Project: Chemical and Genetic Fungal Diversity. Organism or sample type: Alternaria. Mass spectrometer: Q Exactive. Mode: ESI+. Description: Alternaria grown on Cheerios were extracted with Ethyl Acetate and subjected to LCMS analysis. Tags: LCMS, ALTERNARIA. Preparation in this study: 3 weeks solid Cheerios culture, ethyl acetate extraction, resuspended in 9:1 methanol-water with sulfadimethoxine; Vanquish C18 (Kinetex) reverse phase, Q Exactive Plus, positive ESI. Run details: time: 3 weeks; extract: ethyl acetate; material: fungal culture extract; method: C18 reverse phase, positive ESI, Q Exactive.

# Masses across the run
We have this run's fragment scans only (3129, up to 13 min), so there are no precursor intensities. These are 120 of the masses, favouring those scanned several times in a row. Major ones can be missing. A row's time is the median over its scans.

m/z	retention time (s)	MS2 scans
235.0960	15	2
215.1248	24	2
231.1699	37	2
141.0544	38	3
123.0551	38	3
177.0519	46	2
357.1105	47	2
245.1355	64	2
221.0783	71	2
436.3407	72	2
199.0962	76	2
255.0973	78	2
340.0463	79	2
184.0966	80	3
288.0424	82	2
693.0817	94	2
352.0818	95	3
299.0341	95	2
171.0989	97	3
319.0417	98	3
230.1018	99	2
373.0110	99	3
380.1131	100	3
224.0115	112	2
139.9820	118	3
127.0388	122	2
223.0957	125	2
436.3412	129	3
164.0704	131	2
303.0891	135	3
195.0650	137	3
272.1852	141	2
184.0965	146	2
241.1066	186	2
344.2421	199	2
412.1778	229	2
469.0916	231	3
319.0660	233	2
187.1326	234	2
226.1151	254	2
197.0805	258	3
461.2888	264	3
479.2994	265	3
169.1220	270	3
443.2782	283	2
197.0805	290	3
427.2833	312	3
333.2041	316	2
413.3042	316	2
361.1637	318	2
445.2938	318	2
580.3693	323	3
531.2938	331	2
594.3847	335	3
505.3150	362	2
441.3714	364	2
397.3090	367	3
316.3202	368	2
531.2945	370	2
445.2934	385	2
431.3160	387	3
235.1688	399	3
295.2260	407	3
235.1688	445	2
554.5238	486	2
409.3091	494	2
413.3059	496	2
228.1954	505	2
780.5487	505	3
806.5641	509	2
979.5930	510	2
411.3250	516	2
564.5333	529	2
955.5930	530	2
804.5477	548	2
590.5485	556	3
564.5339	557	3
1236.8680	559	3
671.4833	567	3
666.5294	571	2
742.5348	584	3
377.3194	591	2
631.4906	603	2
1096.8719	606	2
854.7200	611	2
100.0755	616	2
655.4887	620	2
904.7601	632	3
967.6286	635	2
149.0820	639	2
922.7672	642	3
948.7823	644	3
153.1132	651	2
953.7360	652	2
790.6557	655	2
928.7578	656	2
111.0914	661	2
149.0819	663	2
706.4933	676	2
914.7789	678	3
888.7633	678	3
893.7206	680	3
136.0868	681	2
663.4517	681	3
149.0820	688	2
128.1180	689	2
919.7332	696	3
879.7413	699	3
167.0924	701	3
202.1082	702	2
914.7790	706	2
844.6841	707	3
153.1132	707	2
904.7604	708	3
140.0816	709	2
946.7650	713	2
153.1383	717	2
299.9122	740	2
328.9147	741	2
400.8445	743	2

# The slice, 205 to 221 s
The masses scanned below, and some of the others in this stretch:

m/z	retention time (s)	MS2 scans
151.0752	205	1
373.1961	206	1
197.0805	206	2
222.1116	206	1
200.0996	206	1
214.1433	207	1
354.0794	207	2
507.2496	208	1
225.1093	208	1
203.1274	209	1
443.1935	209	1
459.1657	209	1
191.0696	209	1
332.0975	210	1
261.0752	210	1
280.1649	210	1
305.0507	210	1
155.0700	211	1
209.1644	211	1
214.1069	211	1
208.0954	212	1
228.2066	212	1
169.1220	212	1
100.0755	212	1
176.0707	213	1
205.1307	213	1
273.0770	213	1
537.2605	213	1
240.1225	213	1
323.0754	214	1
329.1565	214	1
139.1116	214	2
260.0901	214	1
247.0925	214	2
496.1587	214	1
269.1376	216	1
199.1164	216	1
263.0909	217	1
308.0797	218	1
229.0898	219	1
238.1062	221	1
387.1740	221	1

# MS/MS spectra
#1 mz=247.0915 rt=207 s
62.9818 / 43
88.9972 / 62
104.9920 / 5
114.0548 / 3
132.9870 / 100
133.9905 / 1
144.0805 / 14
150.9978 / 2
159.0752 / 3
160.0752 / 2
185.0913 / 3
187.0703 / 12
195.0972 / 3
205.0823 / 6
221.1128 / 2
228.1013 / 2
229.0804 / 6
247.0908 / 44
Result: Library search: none. Formula: undetermined. Losses from the precursor: C2H4O2 to 187.0703. Small ions: 144.0805 C10H10N+.

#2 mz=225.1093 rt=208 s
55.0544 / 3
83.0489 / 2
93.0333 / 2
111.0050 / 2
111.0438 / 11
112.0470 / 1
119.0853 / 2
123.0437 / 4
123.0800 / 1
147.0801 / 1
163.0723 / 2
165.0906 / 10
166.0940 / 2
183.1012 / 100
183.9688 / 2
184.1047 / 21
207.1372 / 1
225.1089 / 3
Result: Ion formula probably C10H18NaO4+. The call may need more than this one scan. (p = 0.53).
Annotated peaks: 111.0438: C6H7O2+ | 165.0906: C10H13O2+ | 183.1012: C10H15O3+ | 225.1089: C10H18NaO4+ precursor

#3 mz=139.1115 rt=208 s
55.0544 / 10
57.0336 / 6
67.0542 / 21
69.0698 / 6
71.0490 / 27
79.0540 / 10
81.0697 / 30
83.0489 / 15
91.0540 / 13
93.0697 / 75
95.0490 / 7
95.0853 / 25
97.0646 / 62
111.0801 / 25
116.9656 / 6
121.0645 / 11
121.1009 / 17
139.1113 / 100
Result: Ion formula C9H15O+; adduct and structure open. (p = 1.00).
Annotated peaks: 55.0544: C4H7+ loss of C5H8O | 57.0336: C3H5O+ loss of C6H10 | 67.0542: C5H7+ loss of C4H8O | 69.0698: C5H9+ loss of C4H6O | 71.0490: C4H7O+ loss of C5H8 | 79.0540: C6H7+ loss of C3H8O | 81.0697: C6H9+ loss of C3H6O | 83.0489: C5H7O+ loss of C4H8 | 91.0540: C7H7+ | 93.0697: C7H9+ loss of C2H6O | 95.0490: C6H7O+ loss of C3H8 | 95.0853: C7H11+ loss of C2H4O | 97.0646: C6H9O+ loss of C3H6 | 111.0801: C7H11O+ loss of C2H4 | 139.1113: C9H15O+ precursor

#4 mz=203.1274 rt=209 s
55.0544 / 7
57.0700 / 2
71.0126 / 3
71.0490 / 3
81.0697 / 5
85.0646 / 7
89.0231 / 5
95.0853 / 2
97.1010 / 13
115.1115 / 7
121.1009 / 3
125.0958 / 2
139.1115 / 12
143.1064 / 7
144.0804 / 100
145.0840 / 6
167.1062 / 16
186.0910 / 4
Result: Ion C10H19O4+, likely [M+H]+ of C10H18O4; structure open. Much of the strong signal is not assigned to this ion.

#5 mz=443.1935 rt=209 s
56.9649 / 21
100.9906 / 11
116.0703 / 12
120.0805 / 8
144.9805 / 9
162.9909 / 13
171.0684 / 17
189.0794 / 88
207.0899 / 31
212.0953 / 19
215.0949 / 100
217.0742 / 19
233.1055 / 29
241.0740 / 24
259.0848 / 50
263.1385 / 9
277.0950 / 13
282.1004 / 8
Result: Likely calcium adduct ion: CaC18H33N3O7+. (p = 0.52)

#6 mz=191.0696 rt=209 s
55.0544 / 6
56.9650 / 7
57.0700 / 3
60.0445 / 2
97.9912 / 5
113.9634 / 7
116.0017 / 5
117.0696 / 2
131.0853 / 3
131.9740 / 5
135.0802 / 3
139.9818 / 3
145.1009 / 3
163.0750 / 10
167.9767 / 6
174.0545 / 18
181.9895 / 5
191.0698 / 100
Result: Ion formula probably C11H11O3+. This scan alone may not settle the call.

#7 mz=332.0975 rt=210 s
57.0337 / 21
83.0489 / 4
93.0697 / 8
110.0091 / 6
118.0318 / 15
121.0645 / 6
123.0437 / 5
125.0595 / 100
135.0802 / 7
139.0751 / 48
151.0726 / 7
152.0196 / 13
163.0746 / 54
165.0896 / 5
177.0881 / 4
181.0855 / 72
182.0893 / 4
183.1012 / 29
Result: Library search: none. Ranked ion formulas (unconfirmed): C14H22NO4S2+, score 0.24. Small ions: 125.0595 C7H9O2+, 123.0437 C7H7O2+, 121.0645 C8H9O+, 93.0697 C7H9+, 57.0337 C3H5O+.

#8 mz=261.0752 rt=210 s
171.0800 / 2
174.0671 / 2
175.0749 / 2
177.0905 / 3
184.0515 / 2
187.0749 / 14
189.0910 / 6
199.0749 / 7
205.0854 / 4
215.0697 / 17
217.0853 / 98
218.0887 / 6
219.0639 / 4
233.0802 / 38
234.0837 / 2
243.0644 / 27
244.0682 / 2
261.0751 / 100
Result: Ion formula C14H13O5+; adduct and structure open. (p = 1.00).
Annotated peaks: 187.0749: C12H11O2+ loss of C2H2O3 | 189.0910: C12H13O2+ loss of C2O3 | 199.0749: C13H11O2+ loss of CH2O3 | 205.0854: C12H13O3+ loss of C2O2 | 215.0697: C13H11O3+ loss of CH2O2 | 217.0853: C13H13O3+ loss of CO2 | 233.0802: C13H13O4+ loss of CO | 243.0644: C14H11O4+ loss of H2O | 261.0751: C14H13O5+ precursor

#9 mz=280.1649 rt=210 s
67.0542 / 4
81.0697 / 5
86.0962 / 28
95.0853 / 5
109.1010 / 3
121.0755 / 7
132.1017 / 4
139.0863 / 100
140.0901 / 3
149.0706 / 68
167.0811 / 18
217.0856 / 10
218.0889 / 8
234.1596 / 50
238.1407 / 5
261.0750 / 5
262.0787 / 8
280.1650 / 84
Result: Ion C14H22N3O3+, likely [M+H]+ of C14H21N3O3; structure open. (p = 0.86). Likely class: Carboxylic acids and derivatives.
Annotated peaks: 81.0697: C6H9+ | 86.0962: C5H12N+ | 95.0853: C7H11+ | 121.0755: C7H9N2+ | 132.1017: C6H14NO2+ | 139.0863: C7H11N2O+ | 149.0706: C8H9N2O+ | 167.0811: C8H11N2O2+ | 234.1596: C13H20N3O+ loss of CH2O2 | 280.1650: C14H22N3O3+ precursor

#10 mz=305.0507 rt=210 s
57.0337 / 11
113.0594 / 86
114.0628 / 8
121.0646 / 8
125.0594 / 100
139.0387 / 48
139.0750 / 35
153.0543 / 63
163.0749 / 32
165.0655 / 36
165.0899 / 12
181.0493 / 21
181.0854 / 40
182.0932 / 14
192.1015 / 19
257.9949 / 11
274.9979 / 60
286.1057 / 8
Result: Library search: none. Ranked ion formulas (unconfirmed): C12H17O5S2+, score 0.14. Small ions: 139.0387 C7H7O3+, 113.0594 C6H9O2+, 57.0337 C3H5O+.

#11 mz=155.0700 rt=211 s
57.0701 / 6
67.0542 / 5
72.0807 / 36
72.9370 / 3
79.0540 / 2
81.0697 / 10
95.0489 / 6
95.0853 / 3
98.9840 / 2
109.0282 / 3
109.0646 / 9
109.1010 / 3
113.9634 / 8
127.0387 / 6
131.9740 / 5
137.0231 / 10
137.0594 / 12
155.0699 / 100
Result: Ion C8H11O3+, likely [M+H]+ of C8H10O3; structure open.

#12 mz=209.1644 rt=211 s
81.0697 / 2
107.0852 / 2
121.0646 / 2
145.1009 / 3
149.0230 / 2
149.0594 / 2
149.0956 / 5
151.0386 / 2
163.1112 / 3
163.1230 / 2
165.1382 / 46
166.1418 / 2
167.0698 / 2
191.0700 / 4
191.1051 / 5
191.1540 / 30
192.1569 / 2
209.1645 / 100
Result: Ion formula probably C12H21N2O+. (p = 0.59).
Annotated peaks: 81.0697: C6H9+ | 107.0852: C8H11+ | 121.0646: C8H9O+ loss of C4H12N2 | 145.1009: C11H13+ | 149.0956: C10H13O+ loss of C2H8N2 | 163.1112: C11H15O+ loss of CH6N2 | 163.1230: C10H15N2+ loss of C2H6O | 165.1382: C10H17N2+ loss of C2H4O | 191.1540: C12H19N2+ loss of H2O | 209.1645: C12H21N2O+ precursor

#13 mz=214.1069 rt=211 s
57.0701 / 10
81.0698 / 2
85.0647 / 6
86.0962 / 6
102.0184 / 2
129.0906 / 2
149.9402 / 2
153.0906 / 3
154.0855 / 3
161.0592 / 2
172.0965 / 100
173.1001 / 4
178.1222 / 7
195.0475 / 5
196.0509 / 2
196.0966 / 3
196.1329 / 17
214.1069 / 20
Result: Ion C10H16NO4+, likely [M+H]+ of C10H15NO4; structure open. (p = 0.86).
Annotated peaks: 57.0701: C4H9+ | 85.0647: C5H9O+ | 86.0962: C5H12N+ | 172.0965: C8H14NO3+ loss of C2H2O | 214.1069: C10H16NO4+ precursor

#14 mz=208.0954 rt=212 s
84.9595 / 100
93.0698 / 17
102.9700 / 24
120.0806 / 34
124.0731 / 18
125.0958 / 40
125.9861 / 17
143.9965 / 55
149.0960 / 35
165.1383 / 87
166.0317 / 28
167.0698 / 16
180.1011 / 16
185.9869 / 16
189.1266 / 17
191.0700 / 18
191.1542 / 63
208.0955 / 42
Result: Ion formula probably C11H14NO3+. The call may need more than this one scan.

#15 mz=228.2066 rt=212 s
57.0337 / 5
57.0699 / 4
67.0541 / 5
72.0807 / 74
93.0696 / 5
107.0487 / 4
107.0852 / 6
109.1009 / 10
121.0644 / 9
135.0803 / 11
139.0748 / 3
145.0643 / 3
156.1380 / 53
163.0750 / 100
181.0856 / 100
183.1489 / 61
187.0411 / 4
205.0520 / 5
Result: Ion formula C12H26N3O+; adduct and structure open. This scan alone may not settle the call. Much of the strong signal is not assigned to this ion.

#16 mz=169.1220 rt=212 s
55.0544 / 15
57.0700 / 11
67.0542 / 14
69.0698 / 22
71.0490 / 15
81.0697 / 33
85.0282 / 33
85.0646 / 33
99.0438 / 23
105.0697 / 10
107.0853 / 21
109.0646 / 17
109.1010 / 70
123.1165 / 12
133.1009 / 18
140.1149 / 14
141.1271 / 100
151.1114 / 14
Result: Ion formula C10H17O2+; adduct and structure open. (p = 1.00).
Annotated peaks: 55.0544: C4H7+ | 57.0700: C4H9+ | 67.0542: C5H7+ | 69.0698: C5H9+ | 71.0490: C4H7O+ loss of C6H10O | 81.0697: C6H9+ loss of C4H8O2 | 85.0282: C4H5O2+ loss of C6H12 | 85.0646: C5H9O+ loss of C5H8O | 99.0438: C5H7O2+ loss of C5H10 | 105.0697: C8H9+ | 107.0853: C8H11+ loss of C2H6O2 | 109.0646: C7H9O+ loss of C3H8O | 109.1010: C8H13+ loss of C2H4O2 | 123.1165: C9H15+ loss of CH2O2 | 133.1009: C10H13+ loss of 2 H2O | 141.1271: C9H17O+ loss of CO | 151.1114: C10H15O+ loss of H2O

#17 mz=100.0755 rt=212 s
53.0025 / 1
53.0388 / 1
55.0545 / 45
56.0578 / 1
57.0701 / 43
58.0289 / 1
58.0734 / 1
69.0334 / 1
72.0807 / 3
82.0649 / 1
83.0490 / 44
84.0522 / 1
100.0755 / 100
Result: Ion formula C5H10NO+; adduct and structure open. (p = 1.00).
Annotated peaks: 55.0545: C4H7+ loss of CH3NO | 57.0701: C4H9+ loss of HNCO | 72.0807: C4H10N+ loss of CO | 83.0490: C5H7O+ loss of NH3 | 100.0755: C5H10NO+ precursor

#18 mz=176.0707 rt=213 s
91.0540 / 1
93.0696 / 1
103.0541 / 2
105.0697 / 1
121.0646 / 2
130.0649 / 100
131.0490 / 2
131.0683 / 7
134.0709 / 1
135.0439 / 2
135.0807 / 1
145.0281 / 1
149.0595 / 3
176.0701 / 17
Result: [M+H]+ of C10H9NO2, probably Indole-3-acetic acid, O=C(O)Cc1c[nH]c2ccccc12. (p = 0.76).
Candidates for C10H9NO2 [M+H]+, with the chance of each: Indole-3-acetic acid, O=C(O)Cc1c[nH]c2ccccc12 0.76 | other 0.24
Annotated peaks: 130.0649: C9H8N+ indolylmethyl (quinolinium) | 176.0701: C10H10NO2+ precursor

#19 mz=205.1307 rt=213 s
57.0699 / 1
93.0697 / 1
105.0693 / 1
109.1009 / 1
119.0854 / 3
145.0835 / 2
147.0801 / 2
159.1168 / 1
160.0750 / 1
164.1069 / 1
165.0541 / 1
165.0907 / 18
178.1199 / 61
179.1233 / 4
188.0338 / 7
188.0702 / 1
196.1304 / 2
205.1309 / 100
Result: Ion formula probably C10H18N2NaO+. (p = 0.84).
Annotated peaks: 119.0854: C9H11+ | 178.1199: C9H17NNaO+ loss of HCN | 205.1309: C10H18N2NaO+ precursor

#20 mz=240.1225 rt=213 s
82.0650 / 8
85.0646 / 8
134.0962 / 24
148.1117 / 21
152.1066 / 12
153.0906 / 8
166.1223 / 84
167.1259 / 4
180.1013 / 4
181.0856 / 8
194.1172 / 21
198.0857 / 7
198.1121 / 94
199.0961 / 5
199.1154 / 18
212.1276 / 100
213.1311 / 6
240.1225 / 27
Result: Ion formula C12H18NO4+; adduct and structure open. (p = 0.99).
Annotated peaks: 82.0650: C5H8N+ | 85.0646: C5H9O+ | 134.0962: C9H12N+ | 148.1117: C10H14N+ loss of C2H4O4 | 152.1066: C9H14NO+ loss of C3H4O3 | 153.0906: C9H13O2+ loss of C3H5NO2 | 166.1223: C10H16NO+ loss of C2H2O3 | 180.1013: C10H14NO2+ loss of C2H4O2 | 181.0856: C10H13O3+ loss of C2H5NO | 194.1172: C11H16NO2+ loss of CH2O2 | 198.1121: C10H16NO3+ loss of C2H2O | 199.0961: C10H15O4+ loss of C2H3N | 212.1276: C11H18NO3+ loss of CO | 240.1225: C12H18NO4+ precursor

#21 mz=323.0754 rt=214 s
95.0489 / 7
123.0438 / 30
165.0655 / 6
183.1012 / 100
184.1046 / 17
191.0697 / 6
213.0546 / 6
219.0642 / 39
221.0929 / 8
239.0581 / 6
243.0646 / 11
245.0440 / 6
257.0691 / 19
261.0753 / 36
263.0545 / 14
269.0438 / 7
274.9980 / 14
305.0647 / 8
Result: Ion C15H15O8+, likely [M+H]+ of C15H14O8; structure open.

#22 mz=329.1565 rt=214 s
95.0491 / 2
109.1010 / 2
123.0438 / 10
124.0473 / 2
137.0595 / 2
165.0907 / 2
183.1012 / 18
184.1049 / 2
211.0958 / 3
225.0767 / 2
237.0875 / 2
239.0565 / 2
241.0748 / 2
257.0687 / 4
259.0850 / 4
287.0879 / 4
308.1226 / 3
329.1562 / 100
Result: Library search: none. Formula: undetermined. Small ions: 137.0595 C8H9O2+, 123.0438 C7H7O2+, 109.1010 C8H13+, 95.0491 C6H7O+.

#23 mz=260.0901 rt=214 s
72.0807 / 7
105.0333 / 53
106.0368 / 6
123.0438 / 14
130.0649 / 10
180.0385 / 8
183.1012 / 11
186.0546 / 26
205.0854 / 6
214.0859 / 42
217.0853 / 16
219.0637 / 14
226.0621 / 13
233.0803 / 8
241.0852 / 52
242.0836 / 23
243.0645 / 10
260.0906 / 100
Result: Ion C14H14NO4+, likely [M+H]+ of C14H13NO4; structure open. (p = 0.78).
Annotated peaks: 105.0333: C7H5O+ | 123.0438: C7H7O2+ | 130.0649: C9H8N+ | 186.0546: C11H8NO2+ loss of C3H6O2 | 205.0854: C12H13O3+ loss of C2HNO | 214.0859: C13H12NO2+ loss of CH2O2 | 217.0853: C13H13O3+ loss of HNCO | 226.0621: C14H10O3+• | 233.0803: C13H13O4+ loss of HCN | 243.0645: C14H11O4+ loss of NH3 | 260.0906: C14H14NO4+ precursor

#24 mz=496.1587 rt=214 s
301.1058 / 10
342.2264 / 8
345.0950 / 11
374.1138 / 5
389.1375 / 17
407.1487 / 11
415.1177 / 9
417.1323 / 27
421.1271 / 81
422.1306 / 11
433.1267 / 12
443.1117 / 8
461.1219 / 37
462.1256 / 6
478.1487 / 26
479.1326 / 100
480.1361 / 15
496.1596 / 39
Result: Ion formula C26H26NO9+; adduct and structure open. (p = 0.93).
Annotated peaks: 301.1058: C17H17O5+ | 345.0950: C18H17O7+ | 389.1375: C24H21O5+ | 407.1487: C24H23O6+ loss of C2H3NO3 | 415.1177: C25H19O6+ | 417.1323: C25H21O6+ loss of CH5NO3 | 421.1271: C24H21O7+ loss of C2H5NO2 | 433.1267: C25H21O7+ loss of CH5NO2 | 443.1117: C26H19O7+ loss of 2 H2O + NH3 | 461.1219: C26H21O8+ loss of H2O + NH3 | 478.1487: C26H24NO8+ loss of H2O | 479.1326: C26H23O9+ loss of NH3 | 496.1596: C26H26NO9+ precursor

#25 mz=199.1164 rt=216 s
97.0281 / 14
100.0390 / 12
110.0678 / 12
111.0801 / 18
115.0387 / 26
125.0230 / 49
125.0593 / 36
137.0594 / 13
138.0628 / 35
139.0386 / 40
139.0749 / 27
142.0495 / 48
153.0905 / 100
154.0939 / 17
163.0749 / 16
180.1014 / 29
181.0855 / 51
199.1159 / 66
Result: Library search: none. Formula: undetermined. Small ions: 111.0801 C7H11O+.

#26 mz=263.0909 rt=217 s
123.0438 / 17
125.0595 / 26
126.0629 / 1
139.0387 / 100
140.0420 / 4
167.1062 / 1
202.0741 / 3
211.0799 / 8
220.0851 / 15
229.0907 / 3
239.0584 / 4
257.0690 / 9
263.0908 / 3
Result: Ion C14H15O5+, likely [M+H]+ of C14H14O5; structure open. (p = 0.94). Likely class: Benzene and substituted derivatives.
Candidates for C14H14O5 [M+H]+, with the chance of each: violaceol i, Cc1cc(O)c(O)c(Oc2cc(C)cc(O)c2O)c1 0.22 | violaceol-II, Cc1cc(O)c(Oc2cc(C)cc(O)c2O)c(O)c1 0.17 | 3-(2,3-dihydroxy-6-methylphenoxy)-4-methylbenzene-1,2-diol, Cc1ccc(O)c(O)c1Oc1c(C)ccc(O)c1O 0.05 | 3-(2,3-dihydroxy-4-methylphenoxy)-6-methylbenzene-1,2-diol, Cc1ccc(Oc2ccc(C)c(O)c2O)c(O)c1O 0.03 | other 0.53
Annotated peaks: 123.0438: C7H7O2+ | 125.0595: C7H9O2+ | 139.0387: C7H7O3+ | 263.0908: C14H15O5+ precursor

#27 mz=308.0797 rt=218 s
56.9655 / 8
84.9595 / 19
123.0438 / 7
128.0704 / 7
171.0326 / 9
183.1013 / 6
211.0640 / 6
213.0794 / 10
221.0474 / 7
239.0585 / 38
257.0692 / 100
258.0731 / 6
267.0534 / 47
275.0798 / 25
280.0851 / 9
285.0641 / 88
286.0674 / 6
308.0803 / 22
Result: Reads as metal adduct ion. (p = 0.58)

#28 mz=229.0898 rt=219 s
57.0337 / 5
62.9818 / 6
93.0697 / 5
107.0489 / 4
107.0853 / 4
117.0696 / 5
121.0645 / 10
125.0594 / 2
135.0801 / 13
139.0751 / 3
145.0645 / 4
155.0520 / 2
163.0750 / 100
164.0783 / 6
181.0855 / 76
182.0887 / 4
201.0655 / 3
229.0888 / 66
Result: Ion C11H17O3S+, likely [M+H]+ of C11H16O3S; structure open. (p = 0.86).
Annotated peaks: 57.0337: C3H5O+ | 93.0697: C7H9+ | 117.0696: C9H9+ | 121.0645: C8H9O+ | 135.0801: C9H11O+ loss of C2H6O2S | 145.0645: C10H9O+ | 163.0750: C10H11O2+ | 181.0855: C10H13O3+ loss of CH4S | 229.0888: C11H17O3S+ precursor

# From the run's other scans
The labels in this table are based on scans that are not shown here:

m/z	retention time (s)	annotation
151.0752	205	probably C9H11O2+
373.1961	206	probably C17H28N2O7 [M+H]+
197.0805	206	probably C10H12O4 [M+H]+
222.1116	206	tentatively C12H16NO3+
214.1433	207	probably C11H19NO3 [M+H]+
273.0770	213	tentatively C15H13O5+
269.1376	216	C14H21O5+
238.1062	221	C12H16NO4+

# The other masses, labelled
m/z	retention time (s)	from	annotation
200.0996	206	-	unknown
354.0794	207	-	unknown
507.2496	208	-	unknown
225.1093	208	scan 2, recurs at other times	tentatively C10H18NaO4+ (perhaps background, or a peak's tail)
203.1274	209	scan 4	probably C10H18O4 [M+H]+ (the spectrum may be mixed)
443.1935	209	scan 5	probably a calcium adduct ion
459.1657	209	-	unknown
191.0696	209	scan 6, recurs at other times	tentatively C11H11O3+ (perhaps background, or a peak's tail)
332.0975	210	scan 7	unknown
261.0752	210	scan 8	C14H13O5+
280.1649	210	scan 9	probably C14H21N3O3 [M+H]+
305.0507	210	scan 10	unknown
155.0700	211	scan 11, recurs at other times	probably C8H10O3 [M+H]+ (perhaps background, or a peak's tail)
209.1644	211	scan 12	tentatively C12H21N2O+
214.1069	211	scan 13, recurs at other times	probably C10H15NO4 [M+H]+ (perhaps background, or a peak's tail)
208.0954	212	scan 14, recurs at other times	tentatively C11H14NO3+ (perhaps background, or a peak's tail)
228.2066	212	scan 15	probably C12H26N3O+ (the spectrum may be mixed)
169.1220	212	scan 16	C10H17O2+
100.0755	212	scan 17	C5H10NO+
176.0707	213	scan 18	likely Indole-3-acetic acid, C10H9NO2 [M+H]+
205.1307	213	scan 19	tentatively C10H18N2NaO+
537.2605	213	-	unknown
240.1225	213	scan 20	C12H18NO4+
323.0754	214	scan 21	probably C15H14O8 [M+H]+
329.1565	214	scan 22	unknown
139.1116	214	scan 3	C9H15O+
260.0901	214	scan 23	probably C14H13NO4 [M+H]+
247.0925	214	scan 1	unknown
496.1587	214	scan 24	C26H26NO9+
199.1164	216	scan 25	unknown
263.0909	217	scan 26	probably C14H14O5 [M+H]+
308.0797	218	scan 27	probably a metal adduct ion
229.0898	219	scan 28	probably C11H16O3S [M+H]+
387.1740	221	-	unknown